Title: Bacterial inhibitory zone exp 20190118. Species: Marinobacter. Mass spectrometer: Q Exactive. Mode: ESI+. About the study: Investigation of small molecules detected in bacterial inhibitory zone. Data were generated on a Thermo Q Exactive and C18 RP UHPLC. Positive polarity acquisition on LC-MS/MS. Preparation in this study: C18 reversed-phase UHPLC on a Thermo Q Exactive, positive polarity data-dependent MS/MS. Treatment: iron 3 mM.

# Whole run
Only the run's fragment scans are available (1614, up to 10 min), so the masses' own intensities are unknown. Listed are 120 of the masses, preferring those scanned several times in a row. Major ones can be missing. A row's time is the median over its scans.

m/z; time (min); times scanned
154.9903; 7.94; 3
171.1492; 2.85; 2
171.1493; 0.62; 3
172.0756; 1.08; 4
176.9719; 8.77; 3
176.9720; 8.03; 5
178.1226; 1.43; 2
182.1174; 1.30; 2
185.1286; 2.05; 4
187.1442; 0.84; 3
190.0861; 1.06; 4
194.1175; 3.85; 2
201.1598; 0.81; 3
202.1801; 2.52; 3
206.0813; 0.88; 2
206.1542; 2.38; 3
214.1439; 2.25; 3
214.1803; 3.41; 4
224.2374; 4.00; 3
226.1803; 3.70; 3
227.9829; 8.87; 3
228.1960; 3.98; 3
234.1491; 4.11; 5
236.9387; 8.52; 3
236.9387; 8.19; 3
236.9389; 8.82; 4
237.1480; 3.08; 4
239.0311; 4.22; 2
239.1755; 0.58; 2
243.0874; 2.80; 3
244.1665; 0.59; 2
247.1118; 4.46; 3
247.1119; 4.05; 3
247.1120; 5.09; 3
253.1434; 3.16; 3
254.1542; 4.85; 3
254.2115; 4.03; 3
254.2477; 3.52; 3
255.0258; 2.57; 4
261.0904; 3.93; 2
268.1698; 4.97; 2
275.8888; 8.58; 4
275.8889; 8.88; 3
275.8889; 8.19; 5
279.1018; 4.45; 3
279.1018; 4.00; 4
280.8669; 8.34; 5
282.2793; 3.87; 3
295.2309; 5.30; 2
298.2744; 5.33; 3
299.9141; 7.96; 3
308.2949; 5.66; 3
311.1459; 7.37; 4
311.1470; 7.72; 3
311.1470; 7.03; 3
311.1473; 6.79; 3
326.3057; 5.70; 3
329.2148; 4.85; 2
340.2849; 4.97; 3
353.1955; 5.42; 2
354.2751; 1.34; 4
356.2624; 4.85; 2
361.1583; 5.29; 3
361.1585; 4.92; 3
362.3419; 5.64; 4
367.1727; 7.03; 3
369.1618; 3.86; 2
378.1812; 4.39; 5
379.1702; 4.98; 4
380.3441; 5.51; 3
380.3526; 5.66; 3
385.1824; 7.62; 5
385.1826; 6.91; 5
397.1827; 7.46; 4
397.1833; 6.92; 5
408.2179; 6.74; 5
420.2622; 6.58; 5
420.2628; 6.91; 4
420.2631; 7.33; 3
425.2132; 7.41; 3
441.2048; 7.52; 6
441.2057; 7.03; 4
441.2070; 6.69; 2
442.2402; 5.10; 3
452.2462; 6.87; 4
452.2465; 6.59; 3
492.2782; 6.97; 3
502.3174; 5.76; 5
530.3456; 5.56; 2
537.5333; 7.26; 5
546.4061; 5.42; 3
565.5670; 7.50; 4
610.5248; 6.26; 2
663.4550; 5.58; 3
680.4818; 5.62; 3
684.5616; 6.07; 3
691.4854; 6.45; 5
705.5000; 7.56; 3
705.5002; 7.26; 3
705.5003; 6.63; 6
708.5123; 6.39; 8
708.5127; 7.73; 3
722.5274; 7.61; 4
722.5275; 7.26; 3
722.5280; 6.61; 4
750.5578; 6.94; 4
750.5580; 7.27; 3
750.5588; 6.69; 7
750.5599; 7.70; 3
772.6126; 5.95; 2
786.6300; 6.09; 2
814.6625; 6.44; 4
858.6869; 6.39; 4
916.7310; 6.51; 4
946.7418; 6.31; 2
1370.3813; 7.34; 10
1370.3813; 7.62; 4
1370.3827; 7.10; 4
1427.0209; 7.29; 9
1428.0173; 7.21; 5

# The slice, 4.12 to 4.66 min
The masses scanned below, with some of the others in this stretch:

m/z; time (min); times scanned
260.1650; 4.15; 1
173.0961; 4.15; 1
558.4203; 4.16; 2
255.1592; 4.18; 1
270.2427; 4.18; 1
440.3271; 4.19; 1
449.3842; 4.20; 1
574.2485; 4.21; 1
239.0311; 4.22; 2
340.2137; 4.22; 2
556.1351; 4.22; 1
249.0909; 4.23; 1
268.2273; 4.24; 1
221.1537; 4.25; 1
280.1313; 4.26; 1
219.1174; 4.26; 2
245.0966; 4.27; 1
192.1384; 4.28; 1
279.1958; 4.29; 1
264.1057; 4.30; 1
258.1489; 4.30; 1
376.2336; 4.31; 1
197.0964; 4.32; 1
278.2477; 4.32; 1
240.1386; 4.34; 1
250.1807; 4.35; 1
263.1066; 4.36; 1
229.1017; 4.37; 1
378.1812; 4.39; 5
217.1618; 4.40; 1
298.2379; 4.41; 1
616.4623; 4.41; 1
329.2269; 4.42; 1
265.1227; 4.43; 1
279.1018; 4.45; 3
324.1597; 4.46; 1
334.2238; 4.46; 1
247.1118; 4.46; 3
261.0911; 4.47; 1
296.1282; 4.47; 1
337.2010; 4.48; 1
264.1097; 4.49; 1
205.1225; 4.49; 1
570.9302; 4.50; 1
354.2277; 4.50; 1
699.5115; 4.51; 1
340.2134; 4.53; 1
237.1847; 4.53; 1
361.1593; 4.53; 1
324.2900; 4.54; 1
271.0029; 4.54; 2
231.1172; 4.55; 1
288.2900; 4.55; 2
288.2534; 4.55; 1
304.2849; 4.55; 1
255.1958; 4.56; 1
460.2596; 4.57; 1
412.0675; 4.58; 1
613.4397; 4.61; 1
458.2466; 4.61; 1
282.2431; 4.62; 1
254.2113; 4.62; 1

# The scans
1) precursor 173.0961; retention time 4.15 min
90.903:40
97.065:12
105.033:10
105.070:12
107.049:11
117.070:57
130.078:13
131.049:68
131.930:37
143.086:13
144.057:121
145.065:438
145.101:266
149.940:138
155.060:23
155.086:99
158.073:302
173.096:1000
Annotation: The ion is C12H13O+. Estimated probability 1.00.
Peak formulas, by exact mass: 173.096: C12H13O+ precursor | 158.073: C11H10O+• | 155.086: C12H11+ (H2O lost) | 145.101: C11H13+ (CO lost) | 145.065: C10H9O+ (C2H4 lost) | 144.057: C10H8O+• | 131.049: C9H7O+ (C3H6 lost) | 117.070: C9H9+ (C3H4O lost)

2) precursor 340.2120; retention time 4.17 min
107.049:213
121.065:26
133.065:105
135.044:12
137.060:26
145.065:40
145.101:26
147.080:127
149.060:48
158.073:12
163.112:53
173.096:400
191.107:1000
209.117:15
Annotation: The ion is C18H30NO5+. Estimated probability 0.97.
Peak formulas, by exact mass: 191.107: C12H15O2+ | 173.096: C12H13O+ | 163.112: C11H15O+ | 149.060: C9H9O2+ | 147.080: C10H11O+ | 133.065: C9H9O+ | 107.049: C7H7O+

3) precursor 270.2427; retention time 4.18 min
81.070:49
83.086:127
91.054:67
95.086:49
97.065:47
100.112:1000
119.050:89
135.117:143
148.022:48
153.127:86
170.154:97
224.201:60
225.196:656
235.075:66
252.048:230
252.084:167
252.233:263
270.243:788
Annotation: The ion is C16H32NO2+. Estimated probability 0.98.
Peak formulas, by exact mass: 270.243: C16H32NO2+ precursor | 252.233: C16H30NO+ (H2O lost) | 224.201: C14H26NO+ (C2H6O lost) | 170.154: C10H20NO+ | 153.127: C10H17O+ | 135.117: C10H15+ | 100.112: C6H14N+ | 97.065: C6H9O+ | 95.086: C7H11+ | 91.054: C7H7+ | 83.086: C6H11+ | 81.070: C6H9+

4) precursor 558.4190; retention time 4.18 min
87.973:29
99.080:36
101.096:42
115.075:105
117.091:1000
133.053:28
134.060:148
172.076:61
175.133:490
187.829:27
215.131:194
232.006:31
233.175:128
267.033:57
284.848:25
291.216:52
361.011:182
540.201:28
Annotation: Tentatively PPG (9), CC(O)COC(C)COC(C)COC(C)COC(C)COC(C)COC(C)COC(C)COC(C)CO (C27H56O10, [M+NH4]+). Estimated probability 0.64.
Peak formulas, by exact mass: 233.175: C12H25O4+ | 215.131: C14H17NO+• | 175.133: C9H19O3+ | 172.076: C11H10NO+ | 117.091: C6H13O2+ | 115.075: C6H11O2+ | 101.096: C6H13O+
Chance of each structure for C27H56O10 [M+NH4]+: PPG (9), CC(O)COC(C)COC(C)COC(C)COC(C)COC(C)COC(C)COC(C)COC(C)CO 0.64 | something else 0.36

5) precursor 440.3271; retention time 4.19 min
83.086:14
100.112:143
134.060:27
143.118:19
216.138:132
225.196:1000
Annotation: Tentative composition C27H42N3O2+. Estimated probability 0.54.
Peak formulas, by exact mass: 225.196: C13H25N2O+ | 216.138: C14H18NO+ | 100.112: C6H14N+

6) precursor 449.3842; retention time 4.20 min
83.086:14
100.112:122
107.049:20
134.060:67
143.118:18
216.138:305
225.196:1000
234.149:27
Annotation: Possibly a dimer of the ion at 225.196. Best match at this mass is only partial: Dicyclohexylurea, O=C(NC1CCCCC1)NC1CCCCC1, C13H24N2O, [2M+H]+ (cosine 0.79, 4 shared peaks). Tentative formulas, best first: C26H49N4O2+, score 0.11. By mass alone: 100.112 C6H14N+.

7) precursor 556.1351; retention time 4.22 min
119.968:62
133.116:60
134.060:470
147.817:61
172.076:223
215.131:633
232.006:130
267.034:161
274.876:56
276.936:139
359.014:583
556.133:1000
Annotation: Tentative formulas, best first: C26H28ClNNaO9+, score 0.33.

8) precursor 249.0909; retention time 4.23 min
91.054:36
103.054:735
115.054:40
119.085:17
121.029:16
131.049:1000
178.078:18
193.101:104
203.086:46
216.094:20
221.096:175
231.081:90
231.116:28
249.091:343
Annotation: The ion is C17H13O2+. Estimated probability 1.00.
Peak formulas, by exact mass: 249.091: C17H13O2+ precursor | 231.081: C17H11O+ (H2O lost) | 221.096: C16H13O+ (CO lost) | 203.086: C16H11+ (CH2O2 lost) | 193.101: C15H13+ (C2O2 lost) | 131.049: C9H7O+ | 115.054: C9H7+ | 103.054: C8H7+

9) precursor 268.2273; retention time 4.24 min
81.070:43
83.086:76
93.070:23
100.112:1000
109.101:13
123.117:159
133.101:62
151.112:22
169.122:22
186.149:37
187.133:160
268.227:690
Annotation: The ion is C16H30NO2+. Estimated probability 1.00.
Peak formulas, by exact mass: 268.227: C16H30NO2+ precursor | 133.101: C10H13+ | 123.117: C9H15+ | 100.112: C6H14N+ | 83.086: C6H11+ | 81.070: C6H9+

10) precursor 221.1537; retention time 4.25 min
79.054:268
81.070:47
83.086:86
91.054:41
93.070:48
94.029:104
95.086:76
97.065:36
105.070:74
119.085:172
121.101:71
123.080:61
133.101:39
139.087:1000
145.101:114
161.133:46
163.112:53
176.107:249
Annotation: C14H21O2+; most likely C14H20O2 as [M+H]+. No structure assigned. Some main peaks are unassigned, so the spectrum may be mixed.

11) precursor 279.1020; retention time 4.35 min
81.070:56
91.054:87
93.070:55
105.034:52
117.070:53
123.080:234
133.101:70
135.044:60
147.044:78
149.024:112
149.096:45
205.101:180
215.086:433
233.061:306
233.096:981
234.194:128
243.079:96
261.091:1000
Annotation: The ion is C18H15O3+. Estimated probability 1.00.
Peak formulas, by exact mass: 261.091: C18H13O2+ (H2O lost) | 233.096: C17H13O+ (CH2O2 lost) | 215.086: C17H11+ (CH2O2 + H2O lost) | 205.101: C16H13+ (C2H2O3 lost) | 149.024: C8H5O3+ | 147.044: C9H7O2+ | 135.044: C8H7O2+ | 117.070: C9H9+ | 105.034: C7H5O+ | 93.070: C7H9+ | 91.054: C7H7+ | 81.070: C6H9+

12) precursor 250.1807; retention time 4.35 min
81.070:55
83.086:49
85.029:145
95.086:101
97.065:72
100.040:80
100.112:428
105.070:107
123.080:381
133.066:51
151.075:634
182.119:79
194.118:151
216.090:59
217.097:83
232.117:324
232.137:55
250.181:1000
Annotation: Tentative composition C15H24NO2+. Estimated probability 0.82.
Peak formulas, by exact mass: 250.181: C15H24NO2+ precursor | 194.118: C11H16NO2+ (C4H8 lost) | 182.119: C10H16NO2+ (C5H8 lost) | 151.075: C9H11O2+ (C6H13N lost) | 133.066: C9H9O+ | 105.070: C8H9+ | 100.112: C6H14N+ | 100.040: C4H6NO2+ | 97.065: C6H9O+ | 95.086: C7H11+ | 85.029: C4H5O2+ | 83.086: C6H11+ | 81.070: C6H9+

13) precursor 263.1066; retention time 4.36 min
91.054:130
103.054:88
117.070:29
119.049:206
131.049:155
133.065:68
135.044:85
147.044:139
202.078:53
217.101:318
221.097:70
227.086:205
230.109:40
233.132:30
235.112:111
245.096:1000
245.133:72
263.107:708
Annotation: C18H15O2+; most likely C18H14O2 as [M+H]+. No structure assigned. Estimated probability 0.85.
Peak formulas, by exact mass: 263.107: C18H15O2+ precursor | 245.096: C18H13O+ (H2O lost) | 235.112: C17H15O+ (CO lost) | 227.086: C18H11+ (2 H2O lost) | 221.097: C16H13O+ (C2H2O lost) | 217.101: C17H13+ (CH2O2 lost) | 147.044: C9H7O2+ | 135.044: C8H7O2+ | 133.065: C9H9O+ | 131.049: C9H7O+ | 119.049: C8H7O+ | 103.054: C8H7+ | 91.054: C7H7+

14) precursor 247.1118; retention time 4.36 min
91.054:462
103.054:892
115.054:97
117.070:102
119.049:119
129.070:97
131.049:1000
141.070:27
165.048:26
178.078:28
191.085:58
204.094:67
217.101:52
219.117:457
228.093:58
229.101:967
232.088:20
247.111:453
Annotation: The ion is C18H15O+. Estimated probability 1.00.
Peak formulas, by exact mass: 247.111: C18H15O+ precursor | 229.101: C18H13+ (H2O lost) | 219.117: C17H15+ (CO lost) | 217.101: C17H13+ (CH2O lost) | 191.085: C15H11+ (C3H4O lost) | 131.049: C9H7O+ | 129.070: C10H9+ | 119.049: C8H7O+ | 117.070: C9H9+ | 115.054: C9H7+ | 103.054: C8H7+ | 91.054: C7H7+

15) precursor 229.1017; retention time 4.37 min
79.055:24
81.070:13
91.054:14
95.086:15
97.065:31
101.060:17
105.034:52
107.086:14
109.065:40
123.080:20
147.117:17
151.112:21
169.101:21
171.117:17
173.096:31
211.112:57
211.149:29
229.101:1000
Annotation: Tentative composition C18H13+. May be an in-source fragment.

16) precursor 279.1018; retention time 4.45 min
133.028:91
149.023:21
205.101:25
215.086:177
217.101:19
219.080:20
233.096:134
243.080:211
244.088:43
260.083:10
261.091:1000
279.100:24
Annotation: The ion is C18H15O3+. Estimated probability 1.00.
Peak formulas, by exact mass: 279.100: C18H15O3+ precursor | 261.091: C18H13O2+ (H2O lost) | 243.080: C18H11O+ (2 H2O lost) | 233.096: C17H13O+ (CH2O2 lost) | 215.086: C17H11+ (CH2O2 + H2O lost) | 133.028: C8H5O2+

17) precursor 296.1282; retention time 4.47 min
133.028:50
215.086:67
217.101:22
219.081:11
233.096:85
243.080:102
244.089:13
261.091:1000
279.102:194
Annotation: The ion is C18H18NO3+. Estimated probability 1.00.
Peak formulas, by exact mass: 279.102: C18H15O3+ (NH3 lost) | 261.091: C18H13O2+ (H2O + NH3 lost) | 243.080: C18H11O+ (2 H2O + NH3 lost) | 233.096: C17H13O+ (CH5NO2 lost) | 215.086: C17H11+ | 133.028: C8H5O2+

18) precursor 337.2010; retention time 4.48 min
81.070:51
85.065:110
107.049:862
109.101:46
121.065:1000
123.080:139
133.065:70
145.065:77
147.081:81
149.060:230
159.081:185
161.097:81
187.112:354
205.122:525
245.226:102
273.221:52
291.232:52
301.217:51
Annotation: C19H29O5+; most likely C19H28O5 as [M+H]+. No structure assigned. Estimated probability 0.72.
Peak formulas, by exact mass: 205.122: C13H17O2+ | 187.112: C13H15O+ | 161.097: C11H13O+ | 159.081: C11H11O+ | 149.060: C9H9O2+ | 147.081: C10H11O+ | 145.065: C10H9O+ | 133.065: C9H9O+ | 121.065: C8H9O+ | 109.101: C8H13+ | 107.049: C7H7O+ | 85.065: C5H9O+ | 81.070: C6H9+

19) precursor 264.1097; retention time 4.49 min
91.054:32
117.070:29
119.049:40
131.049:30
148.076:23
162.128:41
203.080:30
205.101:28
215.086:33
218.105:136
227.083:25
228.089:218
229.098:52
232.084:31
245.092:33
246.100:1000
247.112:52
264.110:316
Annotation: Tentative composition C18H15O2+. What was isolated is the M+1 isotope of that ion.

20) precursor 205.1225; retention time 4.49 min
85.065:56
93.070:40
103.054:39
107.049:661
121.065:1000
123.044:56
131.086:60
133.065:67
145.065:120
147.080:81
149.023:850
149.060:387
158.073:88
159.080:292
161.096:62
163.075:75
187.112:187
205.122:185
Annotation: The ion is C13H17O2+. Estimated probability 1.00.
Peak formulas, by exact mass: 205.122: C13H17O2+ precursor | 187.112: C13H15O+ (H2O lost) | 163.075: C10H11O2+ (C3H6 lost) | 161.096: C11H13O+ (C2H4O lost) | 159.080: C11H11O+ (C2H6O lost) | 149.060: C9H9O2+ (C4H8 lost) | 147.080: C10H11O+ (C3H6O lost) | 145.065: C10H9O+ (C3H8O lost) | 133.065: C9H9O+ (C4H8O lost) | 131.086: C10H11+ (C3H6O2 lost) | 123.044: C7H7O2+ (C6H10 lost) | 121.065: C8H9O+ (C5H8O lost) | 107.049: C7H7O+ (C6H10O lost) | 85.065: C5H9O+

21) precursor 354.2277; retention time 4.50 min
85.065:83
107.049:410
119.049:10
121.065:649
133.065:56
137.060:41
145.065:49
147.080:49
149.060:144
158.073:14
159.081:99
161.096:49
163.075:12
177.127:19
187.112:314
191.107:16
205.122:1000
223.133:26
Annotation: Comes out with scan 18, and together they fit one molecule, C19H28O5, as [M+H]+ there and [M+NH4]+ here. That would make the ion C19H32NO5+.
Peak formulas, by exact mass: 205.122: C13H17O2+ | 187.112: C13H15O+ | 161.096: C11H13O+ | 159.081: C11H11O+ | 149.060: C9H9O2+ | 147.080: C10H11O+ | 145.065: C10H9O+ | 137.060: C8H9O2+ | 133.065: C9H9O+ | 121.065: C8H9O+ | 107.049: C7H7O+ | 85.065: C5H9O+

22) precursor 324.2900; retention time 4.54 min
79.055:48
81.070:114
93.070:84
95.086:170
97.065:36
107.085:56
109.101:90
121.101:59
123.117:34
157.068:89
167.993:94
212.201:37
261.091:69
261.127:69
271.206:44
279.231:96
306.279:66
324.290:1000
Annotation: The ion is C20H38NO2+. Estimated probability 1.00.
Peak formulas, by exact mass: 324.290: C20H38NO2+ precursor | 306.279: C20H36NO+ (H2O lost) | 279.231: C18H31O2+ (C2H7N lost) | 212.201: C13H26NO+ | 123.117: C9H15+ | 121.101: C9H13+ | 109.101: C8H13+ | 107.085: C8H11+ | 97.065: C6H9O+ | 95.086: C7H11+ | 93.070: C7H9+ | 81.070: C6H9+ | 79.055: C6H7+

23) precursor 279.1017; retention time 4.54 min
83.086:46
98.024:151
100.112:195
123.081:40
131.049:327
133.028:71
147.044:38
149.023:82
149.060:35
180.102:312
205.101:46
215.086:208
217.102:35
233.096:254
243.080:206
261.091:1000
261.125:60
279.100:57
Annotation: C18H15O3+; most likely C18H14O3 as [M+H]+. No structure assigned. Estimated probability 0.83.
Peak formulas, by exact mass: 279.100: C18H15O3+ precursor | 261.091: C18H13O2+ (H2O lost) | 243.080: C18H11O+ (2 H2O lost) | 233.096: C17H13O+ (CH2O2 lost) | 215.086: C17H11+ (CH2O2 + H2O lost) | 205.101: C16H13+ (C2H2O3 lost) | 149.023: C8H5O3+ | 133.028: C8H5O2+ | 131.049: C9H7O+

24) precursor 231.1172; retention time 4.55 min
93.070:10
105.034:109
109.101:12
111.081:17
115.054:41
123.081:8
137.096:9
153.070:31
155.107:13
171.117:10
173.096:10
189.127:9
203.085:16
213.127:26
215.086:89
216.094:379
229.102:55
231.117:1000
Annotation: The ion is C18H15+. Estimated probability 0.91.
Peak formulas, by exact mass: 231.117: C18H15+ precursor | 216.094: C17H12+• | 215.086: C17H11+ (CH4 lost) | 203.085: C16H11+ (C2H4 lost) | 153.070: C12H9+ (C6H6 lost) | 115.054: C9H7+

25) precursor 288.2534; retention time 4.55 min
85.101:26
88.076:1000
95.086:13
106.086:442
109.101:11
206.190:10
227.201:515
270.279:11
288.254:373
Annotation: Putatively Lauryl diethanolamide (C16H33NO3, [M+H]+): CCCCCCCCCCCC(=O)N(CCO)CCO Branching and double-bond position are not determined by this spectrum.
Peak formulas, by exact mass: 288.254: C16H34NO3+ precursor | 227.201: C14H27O2+ (C2H7NO lost) | 109.101: C8H13+ | 106.086: C4H12NO2+ | 95.086: C7H11+ | 88.076: C4H10NO+ | 85.101: C6H13+

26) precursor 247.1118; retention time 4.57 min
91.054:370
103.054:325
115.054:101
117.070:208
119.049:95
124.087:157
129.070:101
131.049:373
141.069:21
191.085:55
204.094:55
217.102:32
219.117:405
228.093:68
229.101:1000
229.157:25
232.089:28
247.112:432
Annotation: The ion is C18H15O+. Estimated probability 1.00.
Peak formulas, by exact mass: 247.112: C18H15O+ precursor | 229.101: C18H13+ (H2O lost) | 219.117: C17H15+ (CO lost) | 191.085: C15H11+ (C3H4O lost) | 131.049: C9H7O+ | 129.070: C10H9+ | 119.049: C8H7O+ | 117.070: C9H9+ | 115.054: C9H7+ | 103.054: C8H7+ | 91.054: C7H7+

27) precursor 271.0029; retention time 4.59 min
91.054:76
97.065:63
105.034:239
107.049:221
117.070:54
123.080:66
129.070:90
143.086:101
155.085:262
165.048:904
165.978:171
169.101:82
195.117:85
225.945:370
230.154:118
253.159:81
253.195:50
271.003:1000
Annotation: Tentative composition C10H11N2OS3+. Estimated probability 0.56.
Peak formulas, by exact mass: 271.003: C10H11N2OS3+ precursor | 165.978: C7H4NS2+ | 165.048: C8H9N2S+ | 129.070: C10H9+ | 117.070: C9H9+ | 107.049: C7H7O+ | 105.034: C7H5O+ | 97.065: C6H9O+ | 91.054: C7H7+

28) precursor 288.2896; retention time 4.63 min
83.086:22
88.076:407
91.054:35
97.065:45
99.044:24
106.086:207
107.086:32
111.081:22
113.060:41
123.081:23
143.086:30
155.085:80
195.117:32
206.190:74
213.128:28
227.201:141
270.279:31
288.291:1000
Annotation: The ion is C17H38NO2+. Estimated probability 1.00.
Peak formulas, by exact mass: 288.291: C17H38NO2+ precursor | 270.279: C17H36NO+ (H2O lost) | 111.081: C7H11O+ | 107.086: C8H11+ | 97.065: C6H9O+ | 83.086: C6H11+

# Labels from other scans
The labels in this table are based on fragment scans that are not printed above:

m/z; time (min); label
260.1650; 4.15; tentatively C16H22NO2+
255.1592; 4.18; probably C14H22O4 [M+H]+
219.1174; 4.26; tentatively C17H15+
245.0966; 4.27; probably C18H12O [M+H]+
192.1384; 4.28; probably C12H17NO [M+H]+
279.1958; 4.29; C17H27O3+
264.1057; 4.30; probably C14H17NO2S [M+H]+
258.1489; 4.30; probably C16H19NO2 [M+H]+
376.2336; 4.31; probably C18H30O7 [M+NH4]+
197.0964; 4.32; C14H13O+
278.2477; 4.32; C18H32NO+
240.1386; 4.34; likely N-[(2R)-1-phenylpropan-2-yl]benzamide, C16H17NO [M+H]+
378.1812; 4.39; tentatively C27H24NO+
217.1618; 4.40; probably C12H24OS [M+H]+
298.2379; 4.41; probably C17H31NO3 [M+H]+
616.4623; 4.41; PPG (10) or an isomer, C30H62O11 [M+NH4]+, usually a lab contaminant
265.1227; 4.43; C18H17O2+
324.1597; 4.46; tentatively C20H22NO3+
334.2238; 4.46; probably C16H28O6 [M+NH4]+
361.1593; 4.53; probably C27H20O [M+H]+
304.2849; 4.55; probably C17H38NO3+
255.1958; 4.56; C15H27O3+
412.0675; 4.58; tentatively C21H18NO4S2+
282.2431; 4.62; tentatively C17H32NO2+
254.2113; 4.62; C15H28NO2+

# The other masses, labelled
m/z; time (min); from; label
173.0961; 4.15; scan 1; C12H13O+
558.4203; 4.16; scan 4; tentatively PPG (9), C27H56O10 [M+NH4]+, usually a lab contaminant
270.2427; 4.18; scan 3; C16H32NO2+
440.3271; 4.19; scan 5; tentatively C27H42N3O2+
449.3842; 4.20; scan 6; not assigned
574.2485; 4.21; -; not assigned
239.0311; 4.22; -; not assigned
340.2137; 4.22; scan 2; C18H30NO5+
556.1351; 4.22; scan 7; not assigned
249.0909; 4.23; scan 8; C17H13O2+
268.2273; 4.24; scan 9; C16H30NO2+
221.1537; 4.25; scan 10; probably C14H20O2 [M+H]+ (the spectrum may be mixed)
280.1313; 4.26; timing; probably [M+Na]+ of the molecule that gives 258.1489 (C16H19NO2)
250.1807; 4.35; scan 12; tentatively C15H24NO2+
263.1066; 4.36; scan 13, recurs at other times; probably C18H14O2 [M+H]+ (perhaps background, or a peak's tail)
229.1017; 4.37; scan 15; tentatively C18H13+
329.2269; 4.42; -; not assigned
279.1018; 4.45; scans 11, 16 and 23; probably C18H14O3 [M+H]+
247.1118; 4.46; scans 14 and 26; C18H15O+
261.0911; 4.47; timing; probably [M+H-H2O]+ of the molecule that gives 279.1018 (C18H14O3)
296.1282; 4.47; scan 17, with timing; probably [M+NH4]+ of the molecule that gives 279.1018 (C18H14O3)
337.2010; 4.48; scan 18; probably C19H28O5 [M+H]+
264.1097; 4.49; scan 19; perhaps an isotope peak of C18H15O2+
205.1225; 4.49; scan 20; C13H17O2+
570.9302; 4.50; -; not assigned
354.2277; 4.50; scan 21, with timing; probably [M+NH4]+ of the molecule that gives 337.2010 (C19H28O5)
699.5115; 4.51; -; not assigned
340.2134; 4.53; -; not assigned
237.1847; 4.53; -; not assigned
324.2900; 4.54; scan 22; C20H38NO2+
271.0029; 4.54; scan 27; tentatively C10H11N2OS3+
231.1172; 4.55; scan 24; C18H15+
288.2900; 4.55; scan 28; C17H38NO2+
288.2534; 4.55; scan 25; putatively Lauryl diethanolamide or an isomer, C16H33NO3 [M+H]+, usually a lab contaminant
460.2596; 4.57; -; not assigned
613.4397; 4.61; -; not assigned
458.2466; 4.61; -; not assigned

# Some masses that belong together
- At 4.30 min, 2 masses probably come from one molecule, C16H19NO2: 258.1489 [M+H]+ and 280.1313 [M+Na]+.
- At 4.45 min, 3 masses probably come from one molecule, C18H14O3: 279.1018 [M+H]+, 296.1282 [M+NH4]+ and 261.0911 [M+H-H2O]+.
- At 4.48 min, 2 masses probably come from one molecule, C19H28O5: 337.2010 [M+H]+ and 354.2277 [M+NH4]+.